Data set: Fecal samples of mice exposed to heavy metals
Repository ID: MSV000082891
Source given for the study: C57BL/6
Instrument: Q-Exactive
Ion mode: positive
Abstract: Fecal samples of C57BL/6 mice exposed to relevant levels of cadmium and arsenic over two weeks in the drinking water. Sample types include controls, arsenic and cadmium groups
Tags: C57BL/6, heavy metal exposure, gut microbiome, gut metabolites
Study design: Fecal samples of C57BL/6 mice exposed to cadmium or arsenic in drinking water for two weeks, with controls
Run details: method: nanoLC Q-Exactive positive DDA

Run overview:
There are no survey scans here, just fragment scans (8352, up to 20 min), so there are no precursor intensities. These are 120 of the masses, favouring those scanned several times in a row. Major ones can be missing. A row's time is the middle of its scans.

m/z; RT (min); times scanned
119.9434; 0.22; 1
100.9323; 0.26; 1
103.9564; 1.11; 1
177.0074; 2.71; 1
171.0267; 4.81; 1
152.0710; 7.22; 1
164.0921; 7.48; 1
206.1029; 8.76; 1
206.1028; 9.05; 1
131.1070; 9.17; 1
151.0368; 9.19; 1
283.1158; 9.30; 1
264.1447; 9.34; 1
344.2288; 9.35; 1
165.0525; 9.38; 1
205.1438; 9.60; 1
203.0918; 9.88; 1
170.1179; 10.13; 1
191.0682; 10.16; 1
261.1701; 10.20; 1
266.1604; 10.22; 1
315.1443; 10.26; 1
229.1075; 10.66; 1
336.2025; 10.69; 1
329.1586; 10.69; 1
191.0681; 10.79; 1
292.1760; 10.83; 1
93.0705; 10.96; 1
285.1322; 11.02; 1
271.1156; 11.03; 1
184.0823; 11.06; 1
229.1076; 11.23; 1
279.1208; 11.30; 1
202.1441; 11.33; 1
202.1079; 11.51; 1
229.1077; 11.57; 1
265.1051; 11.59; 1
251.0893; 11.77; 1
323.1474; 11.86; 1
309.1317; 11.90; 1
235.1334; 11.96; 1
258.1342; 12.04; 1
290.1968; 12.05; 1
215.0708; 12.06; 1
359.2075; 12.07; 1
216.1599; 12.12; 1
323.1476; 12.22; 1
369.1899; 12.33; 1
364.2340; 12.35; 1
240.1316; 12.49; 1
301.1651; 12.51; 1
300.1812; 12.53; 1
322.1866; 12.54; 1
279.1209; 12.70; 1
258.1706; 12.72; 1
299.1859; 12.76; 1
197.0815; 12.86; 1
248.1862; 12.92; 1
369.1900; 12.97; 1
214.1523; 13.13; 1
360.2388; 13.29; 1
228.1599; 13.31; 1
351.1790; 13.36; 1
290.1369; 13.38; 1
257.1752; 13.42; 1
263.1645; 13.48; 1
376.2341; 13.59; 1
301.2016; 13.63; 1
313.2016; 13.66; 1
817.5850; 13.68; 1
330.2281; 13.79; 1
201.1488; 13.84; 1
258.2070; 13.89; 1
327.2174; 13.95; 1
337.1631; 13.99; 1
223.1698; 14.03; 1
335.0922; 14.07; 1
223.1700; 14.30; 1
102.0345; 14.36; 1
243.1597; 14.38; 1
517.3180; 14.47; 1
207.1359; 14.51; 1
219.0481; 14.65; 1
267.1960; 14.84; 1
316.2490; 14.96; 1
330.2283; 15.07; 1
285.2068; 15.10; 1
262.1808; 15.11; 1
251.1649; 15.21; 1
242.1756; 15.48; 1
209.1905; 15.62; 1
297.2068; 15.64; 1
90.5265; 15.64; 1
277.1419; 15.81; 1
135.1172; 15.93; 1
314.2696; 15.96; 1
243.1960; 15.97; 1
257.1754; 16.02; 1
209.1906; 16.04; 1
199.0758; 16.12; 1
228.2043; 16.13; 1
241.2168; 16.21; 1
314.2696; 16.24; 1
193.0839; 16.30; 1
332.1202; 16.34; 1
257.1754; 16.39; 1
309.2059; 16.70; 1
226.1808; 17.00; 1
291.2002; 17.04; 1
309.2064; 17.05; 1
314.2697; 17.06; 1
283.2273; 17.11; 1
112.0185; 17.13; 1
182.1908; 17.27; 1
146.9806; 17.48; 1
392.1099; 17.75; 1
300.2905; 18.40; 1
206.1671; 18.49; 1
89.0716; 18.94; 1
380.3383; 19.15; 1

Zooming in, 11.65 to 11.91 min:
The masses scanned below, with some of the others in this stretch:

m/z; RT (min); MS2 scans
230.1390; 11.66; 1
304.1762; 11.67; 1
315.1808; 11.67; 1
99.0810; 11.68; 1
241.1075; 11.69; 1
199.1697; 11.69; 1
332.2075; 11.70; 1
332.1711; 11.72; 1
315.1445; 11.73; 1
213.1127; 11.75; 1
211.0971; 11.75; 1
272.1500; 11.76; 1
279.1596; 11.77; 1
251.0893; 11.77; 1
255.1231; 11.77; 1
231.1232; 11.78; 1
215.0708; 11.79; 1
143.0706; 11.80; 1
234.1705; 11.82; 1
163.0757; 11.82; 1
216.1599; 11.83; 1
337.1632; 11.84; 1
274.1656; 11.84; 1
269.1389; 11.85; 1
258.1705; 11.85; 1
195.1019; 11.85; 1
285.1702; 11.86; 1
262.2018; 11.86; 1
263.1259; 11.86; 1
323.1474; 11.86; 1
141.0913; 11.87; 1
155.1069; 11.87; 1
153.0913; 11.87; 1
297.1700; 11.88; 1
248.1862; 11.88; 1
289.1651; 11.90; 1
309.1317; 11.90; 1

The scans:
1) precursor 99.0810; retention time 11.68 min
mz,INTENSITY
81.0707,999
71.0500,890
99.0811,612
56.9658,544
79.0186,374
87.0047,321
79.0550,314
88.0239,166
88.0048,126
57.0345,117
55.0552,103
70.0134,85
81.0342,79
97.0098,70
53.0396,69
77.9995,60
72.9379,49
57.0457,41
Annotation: Composition C6H11O+; not identified further. Confidence 0.92.
Assigned peaks:
  99.0811: C6H11O+ precursor
  81.0707: C6H9+ (loss of H2O)
  71.0500: C4H7O+ (loss of C2H4)
  57.0345: C3H5O+ (loss of C3H6)
  55.0552: C4H7+ (loss of C2H4O)
  53.0396: C4H5+ (loss of C2H6O)

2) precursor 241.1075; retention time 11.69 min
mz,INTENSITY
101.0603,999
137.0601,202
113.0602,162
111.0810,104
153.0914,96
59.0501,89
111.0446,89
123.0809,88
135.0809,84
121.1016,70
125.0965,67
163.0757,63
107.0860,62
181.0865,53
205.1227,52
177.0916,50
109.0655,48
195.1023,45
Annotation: Composition C12H17O5+; not identified further. Confidence 0.97.
Assigned peaks:
  195.1023: C11H15O3+ (loss of CH2O2)
  181.0865: C10H13O3+ (loss of C2H4O2)
  177.0916: C11H13O2+ (loss of CH2O2 + H2O)
  163.0757: C10H11O2+ (loss of C2H6O3)
  153.0914: C9H13O2+ (loss of C3H4O3)
  137.0601: C8H9O2+
  135.0809: C9H11O+
  125.0965: C8H13O+
  121.1016: C9H13+
  113.0602: C6H9O2+
  111.0810: C7H11O+
  111.0446: C6H7O2+
  109.0655: C7H9O+
  107.0860: C8H11+
  101.0603: C5H9O2+
  59.0501: C3H7O+

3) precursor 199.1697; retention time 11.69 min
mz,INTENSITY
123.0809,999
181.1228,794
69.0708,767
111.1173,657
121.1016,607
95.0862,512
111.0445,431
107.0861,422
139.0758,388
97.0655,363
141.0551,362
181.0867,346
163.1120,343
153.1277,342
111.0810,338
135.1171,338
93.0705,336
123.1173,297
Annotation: C12H23O2+; most likely C12H22O2 as [M+H]+. No structure assigned. Confidence 1.00.
Assigned peaks:
  153.1277: C10H17O+ (loss of C2H6O)
  135.1171: C10H15+
  123.1173: C9H15+ (loss of C3H8O2)
  121.1016: C9H13+
  111.1173: C8H15+ (loss of C4H8O2)
  111.0810: C7H11O+ (loss of C5H12O)
  107.0861: C8H11+
  97.0655: C6H9O+
  95.0862: C7H11+
  93.0705: C7H9+
  69.0708: C5H9+

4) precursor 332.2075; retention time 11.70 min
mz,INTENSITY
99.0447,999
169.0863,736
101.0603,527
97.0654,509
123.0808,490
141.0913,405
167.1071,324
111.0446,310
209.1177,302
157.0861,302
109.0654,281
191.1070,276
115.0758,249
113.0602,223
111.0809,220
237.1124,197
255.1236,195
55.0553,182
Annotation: C16H30NO6+; most likely C16H26O6 as [M+NH4]+. No structure assigned. This scan alone may not settle the call. Confidence 0.72.
Assigned peaks:
  255.1236: C13H19O5+
  237.1124: C13H17O4+
  169.0863: C9H13O3+
  167.1071: C10H15O2+
  157.0861: C8H13O3+
  141.0913: C8H13O2+
  115.0758: C6H11O2+
  113.0602: C6H9O2+
  111.0809: C7H11O+
  111.0446: C6H7O2+
  109.0654: C7H9O+
  101.0603: C5H9O2+
  99.0447: C5H7O2+
  97.0654: C6H9O+
  55.0553: C4H7+

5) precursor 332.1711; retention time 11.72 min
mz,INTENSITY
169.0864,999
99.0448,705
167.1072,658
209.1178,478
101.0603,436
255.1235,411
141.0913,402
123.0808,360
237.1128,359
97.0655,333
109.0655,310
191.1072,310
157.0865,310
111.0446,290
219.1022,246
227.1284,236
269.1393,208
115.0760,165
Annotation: C15H26NO7+; most likely C15H22O7 as [M+NH4]+. No structure assigned. Confidence 0.93.
Assigned peaks:
  269.1393: C14H21O5+ (loss of CH5NO2)
  255.1235: C13H19O5+ (loss of C2H7NO2)
  237.1128: C13H17O4+
  227.1284: C12H19O4+
  219.1022: C13H15O3+
  209.1178: C12H17O3+
  191.1072: C12H15O2+
  169.0864: C9H13O3+
  167.1072: C10H15O2+
  157.0865: C8H13O3+
  141.0913: C8H13O2+
  115.0760: C6H11O2+
  111.0446: C6H7O2+
  109.0655: C7H9O+
  101.0603: C5H9O2+
  99.0448: C5H7O2+
  97.0655: C6H9O+

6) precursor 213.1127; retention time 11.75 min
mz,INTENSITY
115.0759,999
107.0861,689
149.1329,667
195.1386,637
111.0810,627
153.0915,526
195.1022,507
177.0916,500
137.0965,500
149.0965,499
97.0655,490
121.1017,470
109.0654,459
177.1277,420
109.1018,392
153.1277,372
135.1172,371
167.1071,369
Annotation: Composition C11H17O4+; not identified further. Confidence 0.99.
Assigned peaks:
  195.1022: C11H15O3+ (loss of H2O)
  177.0916: C11H13O2+ (loss of 2 H2O)
  167.1071: C10H15O2+ (loss of CH2O2)
  153.0915: C9H13O2+ (loss of C2H4O2)
  149.0965: C10H13O+ (loss of CH2O2 + H2O)
  137.0965: C9H13O+ (loss of C2H4O3)
  135.1172: C10H15+ (loss of CH2O4)
  121.1017: C9H13+ (loss of C2H4O4)
  115.0759: C6H11O2+ (loss of C5H6O2)
  111.0810: C7H11O+
  109.1018: C8H13+
  109.0654: C7H9O+
  107.0861: C8H11+
  97.0655: C6H9O+

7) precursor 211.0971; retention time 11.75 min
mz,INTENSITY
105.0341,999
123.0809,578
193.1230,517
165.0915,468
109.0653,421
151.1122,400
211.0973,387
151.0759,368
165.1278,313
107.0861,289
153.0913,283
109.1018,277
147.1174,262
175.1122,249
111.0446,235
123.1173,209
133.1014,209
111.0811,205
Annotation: C11H15O4+; most likely C11H14O4 as [M+H]+. No structure assigned. Confidence 0.84.
Assigned peaks:
  211.0973: C11H15O4+ precursor
  165.0915: C10H13O2+ (loss of CH2O2)
  153.0913: C9H13O2+ (loss of C2H2O2)
  151.0759: C9H11O2+ (loss of C2H4O2)
  133.1014: C10H13+ (loss of CH2O4)
  123.1173: C9H15+ (loss of C2O4)
  111.0811: C7H11O+
  111.0446: C6H7O2+
  109.1018: C8H13+
  109.0653: C7H9O+
  107.0861: C8H11+
  105.0341: C7H5O+

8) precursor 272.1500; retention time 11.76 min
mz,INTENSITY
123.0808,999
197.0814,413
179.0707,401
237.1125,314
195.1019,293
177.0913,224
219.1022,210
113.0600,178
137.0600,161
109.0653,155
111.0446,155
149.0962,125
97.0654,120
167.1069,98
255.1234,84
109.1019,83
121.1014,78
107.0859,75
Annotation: Tentative composition C13H22NO5+. Confidence 0.72.
Assigned peaks:
  255.1234: C13H19O5+ (loss of NH3)
  237.1125: C13H17O4+ (loss of H2O + NH3)
  219.1022: C13H15O3+ (loss of 2 H2O + NH3)
  197.0814: C10H13O4+ (loss of C3H9NO)
  195.1019: C11H15O3+ (loss of C2H7NO2)
  179.0707: C10H11O3+
  177.0913: C11H13O2+
  167.1069: C10H15O2+
  149.0962: C10H13O+
  137.0600: C8H9O2+
  121.1014: C9H13+
  113.0600: C6H9O2+
  111.0446: C6H7O2+
  109.1019: C8H13+
  109.0653: C7H9O+
  107.0859: C8H11+
  97.0654: C6H9O+

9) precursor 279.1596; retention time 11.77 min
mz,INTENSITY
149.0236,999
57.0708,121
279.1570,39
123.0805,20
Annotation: [M+H]+ of C16H22O4; a weak lead is Dibutyl phthalate, CCCCOC(=O)c1ccccc1C(=O)OCCCC or something close to it. Confidence 0.55. Class: Benzene and substituted derivatives.
Assigned peaks:
  149.0236: C8H5O3+
  57.0708: C4H9+

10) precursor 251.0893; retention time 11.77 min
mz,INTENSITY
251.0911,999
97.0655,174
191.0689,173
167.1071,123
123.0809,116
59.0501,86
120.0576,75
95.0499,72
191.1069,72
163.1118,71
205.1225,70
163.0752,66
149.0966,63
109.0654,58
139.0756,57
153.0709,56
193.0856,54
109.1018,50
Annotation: C11H16NaO5+; most likely C11H16O5 as [M+Na]+. No structure assigned. Confidence 0.88.
Assigned peaks:
  251.0911: C11H16NaO5+ precursor
  193.0856: C9H14NaO3+ (loss of C2H2O2)
  191.0689: C9H12NaO3+ (loss of C2H4O2)
  167.1071: C10H15O2+ (loss of CHNaO3)
  149.0966: C10H13O+
  139.0756: C8H11O2+
  120.0576: C8H8O+•
  109.1018: C8H13+
  109.0654: C7H9O+
  97.0655: C6H9O+
  95.0499: C6H7O+
  59.0501: C3H7O+

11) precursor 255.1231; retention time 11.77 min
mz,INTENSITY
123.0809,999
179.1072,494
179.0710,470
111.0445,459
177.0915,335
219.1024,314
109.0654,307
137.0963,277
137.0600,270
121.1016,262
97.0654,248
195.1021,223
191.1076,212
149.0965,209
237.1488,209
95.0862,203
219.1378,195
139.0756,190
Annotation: Composition C13H19O5+; not identified further. Confidence 0.96.
Assigned peaks:
  219.1024: C13H15O3+ (loss of 2 H2O)
  195.1021: C11H15O3+ (loss of C2H4O2)
  191.1076: C12H15O2+ (loss of CH2O2 + H2O)
  179.1072: C11H15O2+ (loss of C2H4O3)
  179.0710: C10H11O3+ (loss of C3H8O2)
  177.0915: C11H13O2+ (loss of C2H6O3)
  149.0965: C10H13O+
  139.0756: C8H11O2+
  137.0963: C9H13O+
  137.0600: C8H9O2+
  121.1016: C9H13+
  111.0445: C6H7O2+
  109.0654: C7H9O+
  97.0654: C6H9O+
  95.0862: C7H11+

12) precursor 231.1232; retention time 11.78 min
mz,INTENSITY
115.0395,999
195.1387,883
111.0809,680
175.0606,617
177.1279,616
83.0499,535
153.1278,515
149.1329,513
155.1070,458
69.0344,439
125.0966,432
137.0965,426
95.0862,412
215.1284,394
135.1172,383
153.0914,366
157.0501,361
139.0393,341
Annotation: Composition C11H19O5+; not identified further. This scan alone may not settle the call. Confidence 0.97.
Assigned peaks:
  175.0606: C7H11O5+ (loss of C4H8)
  157.0501: C7H9O4+ (loss of C4H10O)
  155.1070: C9H15O2+ (loss of C2H4O3)
  153.1278: C10H17O+ (loss of CH2O4)
  153.0914: C9H13O2+ (loss of C2H6O3)
  137.0965: C9H13O+ (loss of C2H6O4)
  135.1172: C10H15+ (loss of CH4O5)
  125.0966: C8H13O+
  115.0395: C5H7O3+
  111.0809: C7H11O+
  95.0862: C7H11+
  83.0499: C5H7O+
  69.0344: C4H5O+

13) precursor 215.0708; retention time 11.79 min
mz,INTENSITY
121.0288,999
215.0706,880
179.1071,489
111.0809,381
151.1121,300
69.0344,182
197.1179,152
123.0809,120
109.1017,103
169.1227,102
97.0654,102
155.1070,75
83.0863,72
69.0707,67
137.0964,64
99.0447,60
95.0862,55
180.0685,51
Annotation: C13H11O3+; most likely C13H10O3 as [M+H]+. No structure assigned.

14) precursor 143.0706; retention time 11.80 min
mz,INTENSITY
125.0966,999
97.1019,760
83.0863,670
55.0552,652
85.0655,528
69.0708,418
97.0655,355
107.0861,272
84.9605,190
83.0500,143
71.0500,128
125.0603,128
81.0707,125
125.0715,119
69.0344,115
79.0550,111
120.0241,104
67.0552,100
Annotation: C7H11O3+; most likely C7H10O3 as [M+H]+. No structure assigned. Confidence 0.75.
Assigned peaks:
  125.0603: C7H9O2+ (loss of H2O)
  97.0655: C6H9O+ (loss of CH2O2)
  85.0655: C5H9O+ (loss of C2H2O2)
  83.0500: C5H7O+ (loss of C2H4O2)
  81.0707: C6H9+ (loss of CH2O3)
  79.0550: C6H7+ (loss of CH2O2 + H2O)
  71.0500: C4H7O+ (loss of C3H4O2)
  69.0708: C5H9+ (loss of C2H2O3)
  69.0344: C4H5O+ (loss of C3H6O2)
  67.0552: C5H7+ (loss of C2H4O3)
  55.0552: C4H7+ (loss of C3H4O3)

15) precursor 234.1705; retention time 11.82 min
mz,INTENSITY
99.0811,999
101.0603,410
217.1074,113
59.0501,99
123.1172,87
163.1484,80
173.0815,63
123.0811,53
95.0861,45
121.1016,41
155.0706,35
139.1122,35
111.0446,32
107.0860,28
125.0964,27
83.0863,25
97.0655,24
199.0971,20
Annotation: C11H24NO4+; most likely C11H20O4 as [M+NH4]+. No structure assigned. Confidence 0.95.
Assigned peaks:
  123.1172: C9H15+
  121.1016: C9H13+
  101.0603: C5H9O2+
  99.0811: C6H11O+
  95.0861: C7H11+
  59.0501: C3H7O+

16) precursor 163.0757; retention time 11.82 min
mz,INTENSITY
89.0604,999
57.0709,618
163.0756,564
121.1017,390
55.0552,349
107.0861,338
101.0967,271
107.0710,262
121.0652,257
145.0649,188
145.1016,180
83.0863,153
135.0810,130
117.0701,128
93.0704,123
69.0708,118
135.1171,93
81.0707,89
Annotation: Composition C10H11O2+; not identified further.

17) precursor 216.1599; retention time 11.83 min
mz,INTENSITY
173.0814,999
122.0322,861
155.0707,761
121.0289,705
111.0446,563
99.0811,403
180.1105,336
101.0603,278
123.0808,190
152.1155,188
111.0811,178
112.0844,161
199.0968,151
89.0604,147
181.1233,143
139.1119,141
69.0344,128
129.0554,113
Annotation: Tentative composition C11H22NO3+. Much of the strong signal is not assigned to this ion.

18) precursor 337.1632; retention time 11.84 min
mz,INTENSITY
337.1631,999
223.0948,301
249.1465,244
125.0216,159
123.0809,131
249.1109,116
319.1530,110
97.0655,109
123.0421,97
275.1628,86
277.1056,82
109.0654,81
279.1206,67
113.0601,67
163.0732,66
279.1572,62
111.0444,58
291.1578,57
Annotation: Tentative composition C16H26NaO6+. Confidence 0.71.
Assigned peaks:
  337.1631: C16H26NaO6+ precursor
  319.1530: C16H24NaO5+ (loss of H2O)
  291.1578: C15H24NaO4+ (loss of CH2O2)
  279.1572: C14H24NaO4+ (loss of C2H2O2)
  279.1206: C13H20NaO5+ (loss of C3H6O)
  277.1056: C13H18NaO5+ (loss of C3H8O)
  275.1628: C15H24NaO3+ (loss of CH2O3)
  249.1465: C13H22NaO3+ (loss of C3H4O3)
  249.1109: C12H18NaO4+ (loss of C4H8O2)
  223.0948: C10H16NaO4+
  163.0732: C8H12NaO2+
  125.0216: C4H6NaO3+
  123.0421: C5H8NaO2+
  113.0601: C6H9O2+
  111.0444: C6H7O2+
  109.0654: C7H9O+
  97.0655: C6H9O+

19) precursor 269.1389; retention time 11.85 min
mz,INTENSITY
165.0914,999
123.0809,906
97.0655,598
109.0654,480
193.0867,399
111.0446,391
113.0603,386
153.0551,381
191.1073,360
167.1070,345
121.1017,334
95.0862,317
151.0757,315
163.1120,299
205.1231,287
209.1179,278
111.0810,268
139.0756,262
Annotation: Composition C14H21O5+; not identified further. This scan alone may not settle the call. Confidence 0.96.
Assigned peaks:
  209.1179: C12H17O3+ (loss of C2H4O2)
  205.1231: C13H17O2+ (loss of CH2O2 + H2O)
  193.0867: C11H13O3+ (loss of C3H8O2)
  191.1073: C12H15O2+ (loss of C2H6O3)
  167.1070: C10H15O2+
  165.0914: C10H13O2+
  163.1120: C11H15O+
  153.0551: C8H9O3+
  151.0757: C9H11O2+
  139.0756: C8H11O2+
  121.1017: C9H13+
  113.0603: C6H9O2+
  111.0810: C7H11O+
  111.0446: C6H7O2+
  109.0654: C7H9O+
  97.0655: C6H9O+
  95.0862: C7H11+

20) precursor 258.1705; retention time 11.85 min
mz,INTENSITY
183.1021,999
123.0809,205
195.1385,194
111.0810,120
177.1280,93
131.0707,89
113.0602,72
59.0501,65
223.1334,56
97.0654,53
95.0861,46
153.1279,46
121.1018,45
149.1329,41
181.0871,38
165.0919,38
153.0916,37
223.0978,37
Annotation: Composition C13H24NO4+; not identified further. Confidence 0.99.
Assigned peaks:
  223.1334: C13H19O3+ (loss of H2O + NH3)
  195.1385: C12H19O2+ (loss of CH5NO2)
  183.1021: C10H15O3+ (loss of C3H9NO)
  177.1280: C12H17O+
  153.1279: C10H17O+
  149.1329: C11H17+
  131.0707: C6H11O3+
  121.1018: C9H13+
  113.0602: C6H9O2+
  111.0810: C7H11O+
  97.0654: C6H9O+
  95.0861: C7H11+
  59.0501: C3H7O+

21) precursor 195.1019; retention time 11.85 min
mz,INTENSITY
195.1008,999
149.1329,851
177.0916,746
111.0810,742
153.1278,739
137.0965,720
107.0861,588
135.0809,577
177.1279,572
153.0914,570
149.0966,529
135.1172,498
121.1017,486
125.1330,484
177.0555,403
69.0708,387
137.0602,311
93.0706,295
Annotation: Mass differences fit H2O to 177.0916, C2H2O to 153.0914, CH2O2 to 149.0966, C2H4O2 to 135.0809. Low-mass fragments fit 135.1172 C10H15+, 121.1017 C9H13+, 107.0861 C8H11+, 93.0706 C7H9+, 69.0708 C5H9+. Formula: undetermined. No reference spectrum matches.

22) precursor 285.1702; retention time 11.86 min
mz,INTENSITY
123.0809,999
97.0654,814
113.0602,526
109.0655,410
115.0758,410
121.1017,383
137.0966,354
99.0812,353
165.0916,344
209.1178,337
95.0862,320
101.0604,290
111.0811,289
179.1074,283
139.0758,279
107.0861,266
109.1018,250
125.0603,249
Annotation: C15H25O5+; most likely C15H24O5 as [M+H]+. No structure assigned. Confidence 0.76.
Assigned peaks:
  209.1178: C12H17O3+ (loss of C3H8O2)
  179.1074: C11H15O2+
  165.0916: C10H13O2+
  139.0758: C8H11O2+
  137.0966: C9H13O+
  125.0603: C7H9O2+
  121.1017: C9H13+
  115.0758: C6H11O2+
  113.0602: C6H9O2+
  111.0811: C7H11O+
  109.1018: C8H13+
  109.0655: C7H9O+
  107.0861: C8H11+
  101.0604: C5H9O2+
  99.0812: C6H11O+
  97.0654: C6H9O+
  95.0862: C7H11+

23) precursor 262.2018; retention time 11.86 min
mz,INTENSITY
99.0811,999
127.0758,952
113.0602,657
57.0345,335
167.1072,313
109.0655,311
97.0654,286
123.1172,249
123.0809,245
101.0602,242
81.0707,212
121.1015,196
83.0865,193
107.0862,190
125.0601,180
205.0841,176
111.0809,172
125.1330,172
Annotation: C13H28NO4+; most likely C13H24O4 as [M+NH4]+. No structure assigned. Confidence 0.86.
Assigned peaks:
  167.1072: C10H15O2+
  127.0758: C7H11O2+
  125.1330: C9H17+
  125.0601: C7H9O2+
  123.1172: C9H15+
  121.1015: C9H13+
  113.0602: C6H9O2+
  111.0809: C7H11O+
  109.0655: C7H9O+
  107.0862: C8H11+
  101.0602: C5H9O2+
  99.0811: C6H11O+
  97.0654: C6H9O+
  83.0865: C6H11+
  81.0707: C6H9+
  57.0345: C3H5O+

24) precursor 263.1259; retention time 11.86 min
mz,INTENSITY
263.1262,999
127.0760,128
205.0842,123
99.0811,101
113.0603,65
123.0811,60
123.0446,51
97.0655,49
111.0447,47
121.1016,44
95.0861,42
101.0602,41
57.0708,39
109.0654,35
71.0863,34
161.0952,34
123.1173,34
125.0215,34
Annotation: Tentative composition C13H20NaO4+. Confidence 0.84.
Assigned peaks:
  263.1262: C13H20NaO4+ precursor
  205.0842: C10H14NaO3+ (loss of C3H6O)
  161.0952: C9H14NaO+
  127.0760: C7H11O2+
  125.0215: C4H6NaO3+
  123.1173: C9H15+
  123.0446: C7H7O2+
  121.1016: C9H13+
  113.0603: C6H9O2+
  111.0447: C6H7O2+
  109.0654: C7H9O+
  101.0602: C5H9O2+
  99.0811: C6H11O+
  97.0655: C6H9O+
  95.0861: C7H11+
  71.0863: C5H11+
  57.0708: C4H9+

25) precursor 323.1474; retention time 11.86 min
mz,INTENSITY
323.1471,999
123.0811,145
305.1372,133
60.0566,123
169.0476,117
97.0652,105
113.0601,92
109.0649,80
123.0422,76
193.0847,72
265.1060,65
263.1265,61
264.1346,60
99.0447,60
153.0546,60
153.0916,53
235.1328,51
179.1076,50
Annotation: Tentative composition C15H24NaO6+. Confidence 0.72.
Assigned peaks:
  323.1471: C15H24NaO6+ precursor
  305.1372: C15H22NaO5+ (loss of H2O)
  265.1060: C12H18NaO5+ (loss of C3H6O)
  263.1265: C13H20NaO4+ (loss of C2H4O2)
  235.1328: C12H20NaO3+ (loss of C3H4O3)
  193.0847: C9H14NaO3+
  179.1076: C11H15O2+
  169.0476: C6H10NaO4+
  153.0916: C9H13O2+
  153.0546: C8H9O3+
  123.0422: C5H8NaO2+
  113.0601: C6H9O2+
  109.0649: C7H9O+
  99.0447: C5H7O2+
  97.0652: C6H9O+

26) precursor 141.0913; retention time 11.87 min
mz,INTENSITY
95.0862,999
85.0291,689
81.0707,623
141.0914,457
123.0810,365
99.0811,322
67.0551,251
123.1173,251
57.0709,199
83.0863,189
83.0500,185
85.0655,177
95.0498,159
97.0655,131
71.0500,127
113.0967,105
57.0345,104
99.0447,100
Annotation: C8H13O2+; most likely C8H12O2 as [M+H]+. No structure assigned. Confidence 0.81.
Assigned peaks:
  141.0914: C8H13O2+ precursor
  113.0967: C7H13O+ (loss of CO)
  99.0811: C6H11O+ (loss of C2H2O)
  99.0447: C5H7O2+ (loss of C3H6)
  97.0655: C6H9O+ (loss of C2H4O)
  95.0862: C7H11+ (loss of CH2O2)
  95.0498: C6H7O+ (loss of C2H6O)
  85.0655: C5H9O+ (loss of C3H4O)
  85.0291: C4H5O2+ (loss of C4H8)
  83.0863: C6H11+ (loss of C2H2O2)
  83.0500: C5H7O+ (loss of C3H6O)
  81.0707: C6H9+ (loss of C2H4O2)
  71.0500: C4H7O+ (loss of C4H6O)
  67.0551: C5H7+ (loss of C3H6O2)
  57.0709: C4H9+ (loss of C4H4O2)
  57.0345: C3H5O+ (loss of C5H8O)

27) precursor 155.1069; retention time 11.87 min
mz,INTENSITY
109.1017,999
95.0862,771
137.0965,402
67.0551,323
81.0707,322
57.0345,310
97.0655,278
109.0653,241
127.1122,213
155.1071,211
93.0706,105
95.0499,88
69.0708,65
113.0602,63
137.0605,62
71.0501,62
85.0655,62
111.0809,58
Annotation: Composition C9H15O2+; not identified further. Confidence 1.00.
Assigned peaks:
  155.1071: C9H15O2+ precursor
  137.0965: C9H13O+ (loss of H2O)
  127.1122: C8H15O+ (loss of CO)
  113.0602: C6H9O2+ (loss of C3H6)
  111.0809: C7H11O+ (loss of C2H4O)
  109.1017: C8H13+ (loss of CH2O2)
  109.0653: C7H9O+ (loss of C2H6O)
  97.0655: C6H9O+ (loss of C3H6O)
  95.0862: C7H11+ (loss of C2H4O2)
  95.0499: C6H7O+ (loss of C3H8O)
  93.0706: C7H9+ (loss of C2H6O2)
  85.0655: C5H9O+ (loss of C4H6O)
  81.0707: C6H9+ (loss of C3H6O2)
  71.0501: C4H7O+ (loss of C5H8O)
  69.0708: C5H9+ (loss of C4H6O2)
  67.0551: C5H7+ (loss of C4H8O2)
  57.0345: C3H5O+ (loss of C6H10O)

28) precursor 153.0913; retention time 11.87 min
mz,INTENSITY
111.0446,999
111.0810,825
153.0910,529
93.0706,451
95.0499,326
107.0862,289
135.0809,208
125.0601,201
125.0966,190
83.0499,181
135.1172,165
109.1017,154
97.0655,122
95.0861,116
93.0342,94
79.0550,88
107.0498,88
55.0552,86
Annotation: Composition C9H13O2+; not identified further. Confidence 1.00.
Assigned peaks:
  153.0910: C9H13O2+ precursor
  135.0809: C9H11O+ (loss of H2O)
  125.0966: C8H13O+ (loss of CO)
  125.0601: C7H9O2+ (loss of C2H4)
  111.0810: C7H11O+ (loss of C2H2O)
  111.0446: C6H7O2+ (loss of C3H6)
  109.1017: C8H13+ (loss of CO2)
  107.0862: C8H11+ (loss of CH2O2)
  107.0498: C7H7O+ (loss of C2H6O)
  97.0655: C6H9O+ (loss of C3H4O)
  95.0861: C7H11+ (loss of C2H2O2)
  95.0499: C6H7O+ (loss of C3H6O)
  93.0706: C7H9+ (loss of C2H4O2)
  93.0342: C6H5O+ (loss of C3H8O)
  83.0499: C5H7O+ (loss of C4H6O)
  79.0550: C6H7+ (loss of C3H6O2)
  55.0552: C4H7+ (loss of C5H6O2)

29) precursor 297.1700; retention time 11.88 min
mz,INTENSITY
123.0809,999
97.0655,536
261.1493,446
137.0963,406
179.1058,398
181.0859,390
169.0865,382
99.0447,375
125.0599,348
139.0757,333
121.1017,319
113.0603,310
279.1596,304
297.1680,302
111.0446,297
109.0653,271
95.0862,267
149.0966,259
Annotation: Tentative composition C16H25O5+. Confidence 0.84.
Assigned peaks:
  297.1680: C16H25O5+ precursor
  279.1596: C16H23O4+ (loss of H2O)
  261.1493: C16H21O3+ (loss of 2 H2O)
  169.0865: C9H13O3+
  149.0966: C10H13O+
  139.0757: C8H11O2+
  137.0963: C9H13O+
  125.0599: C7H9O2+
  121.1017: C9H13+
  113.0603: C6H9O2+
  111.0446: C6H7O2+
  109.0653: C7H9O+
  99.0447: C5H7O2+
  97.0655: C6H9O+
  95.0862: C7H11+

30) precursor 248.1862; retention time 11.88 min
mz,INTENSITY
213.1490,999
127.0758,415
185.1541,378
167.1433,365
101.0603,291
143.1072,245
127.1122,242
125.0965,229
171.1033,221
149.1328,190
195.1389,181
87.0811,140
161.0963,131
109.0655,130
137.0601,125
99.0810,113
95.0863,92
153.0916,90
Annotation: C12H26NO4+; most likely C12H22O4 as [M+NH4]+. No structure assigned. Confidence 0.99.
Assigned peaks:
  213.1490: C12H21O3+ (loss of H2O + NH3)
  195.1389: C12H19O2+ (loss of 2 H2O + NH3)
  185.1541: C11H21O2+ (loss of CH5NO2)
  171.1033: C9H15O3+
  167.1433: C11H19O+
  153.0916: C9H13O2+
  149.1328: C11H17+
  143.1072: C8H15O2+
  127.1122: C8H15O+
  127.0758: C7H11O2+
  125.0965: C8H13O+
  109.0655: C7H9O+
  101.0603: C5H9O2+
  99.0810: C6H11O+
  95.0863: C7H11+
  87.0811: C5H11O+

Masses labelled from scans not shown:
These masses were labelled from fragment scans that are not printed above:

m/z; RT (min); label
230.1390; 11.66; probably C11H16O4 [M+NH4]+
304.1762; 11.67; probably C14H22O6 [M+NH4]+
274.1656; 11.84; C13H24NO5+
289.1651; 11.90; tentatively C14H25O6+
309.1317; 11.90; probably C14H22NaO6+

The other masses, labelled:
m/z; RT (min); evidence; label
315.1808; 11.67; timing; probably [M+H]+ of the molecule that gives 332.2075 (C16H26O6)
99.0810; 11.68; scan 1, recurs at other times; C6H11O+ (perhaps background, or a peak's tail)
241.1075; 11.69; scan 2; C12H17O5+
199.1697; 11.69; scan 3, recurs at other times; probably C12H22O2 [M+H]+ (perhaps background, or a peak's tail)
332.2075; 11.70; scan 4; probably C16H26O6 [M+NH4]+
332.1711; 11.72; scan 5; probably C15H22O7 [M+NH4]+
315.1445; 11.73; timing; probably [M+H]+ of the molecule that gives 332.1711 (C15H22O7)
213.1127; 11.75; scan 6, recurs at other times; C11H17O4+ (perhaps background, or a peak's tail)
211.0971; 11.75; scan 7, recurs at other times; probably C11H14O4 [M+H]+ (perhaps background, or a peak's tail)
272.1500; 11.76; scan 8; tentatively C13H22NO5+
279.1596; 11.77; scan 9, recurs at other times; tentatively Dibutyl phthalate or an isomer, C16H22O4 [M+H]+, usually a lab contaminant (perhaps background, or a peak's tail)
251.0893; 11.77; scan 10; probably C11H16O5 [M+Na]+
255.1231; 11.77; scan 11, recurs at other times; C13H19O5+ (perhaps background, or a peak's tail)
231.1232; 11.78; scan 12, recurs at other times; probably C11H19O5+ (perhaps background, or a peak's tail)
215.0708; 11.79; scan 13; probably C13H10O3 [M+H]+
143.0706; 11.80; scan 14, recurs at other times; probably C7H10O3 [M+H]+ (perhaps background, or a peak's tail)
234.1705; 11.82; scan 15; probably C11H20O4 [M+NH4]+
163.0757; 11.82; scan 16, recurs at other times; probably C10H11O2+ (perhaps background, or a peak's tail)
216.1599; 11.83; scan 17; tentatively C11H22NO3+ (the spectrum may be mixed)
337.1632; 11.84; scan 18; tentatively C16H26NaO6+
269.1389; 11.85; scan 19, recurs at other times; probably C14H21O5+ (perhaps background, or a peak's tail)
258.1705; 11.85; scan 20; C13H24NO4+
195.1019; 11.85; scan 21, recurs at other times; no label (perhaps background, or a peak's tail)
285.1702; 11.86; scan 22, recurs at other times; probably C15H24O5 [M+H]+ (perhaps background, or a peak's tail)
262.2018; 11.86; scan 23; probably C13H24O4 [M+NH4]+
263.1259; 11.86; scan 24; tentatively C13H20NaO4+
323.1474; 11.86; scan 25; tentatively C15H24NaO6+, in a PEG-type series, so probably a contaminant
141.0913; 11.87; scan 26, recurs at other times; probably C8H12O2 [M+H]+ (perhaps background, or a peak's tail)
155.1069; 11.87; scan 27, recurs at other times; C9H15O2+ (perhaps background, or a peak's tail)
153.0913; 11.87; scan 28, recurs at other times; C9H13O2+ (perhaps background, or a peak's tail)
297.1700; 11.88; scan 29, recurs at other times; tentatively C16H25O5+ (perhaps background, or a peak's tail)
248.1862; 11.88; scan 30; probably C12H22O4 [M+NH4]+

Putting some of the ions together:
- At 11.70 min, 2 masses probably come from one molecule, C16H26O6: 332.2075 [M+NH4]+ and 315.1808 [M+H]+.
- At 11.72 min, 2 masses probably come from one molecule, C15H22O7: 332.1711 [M+NH4]+ and 315.1445 [M+H]+.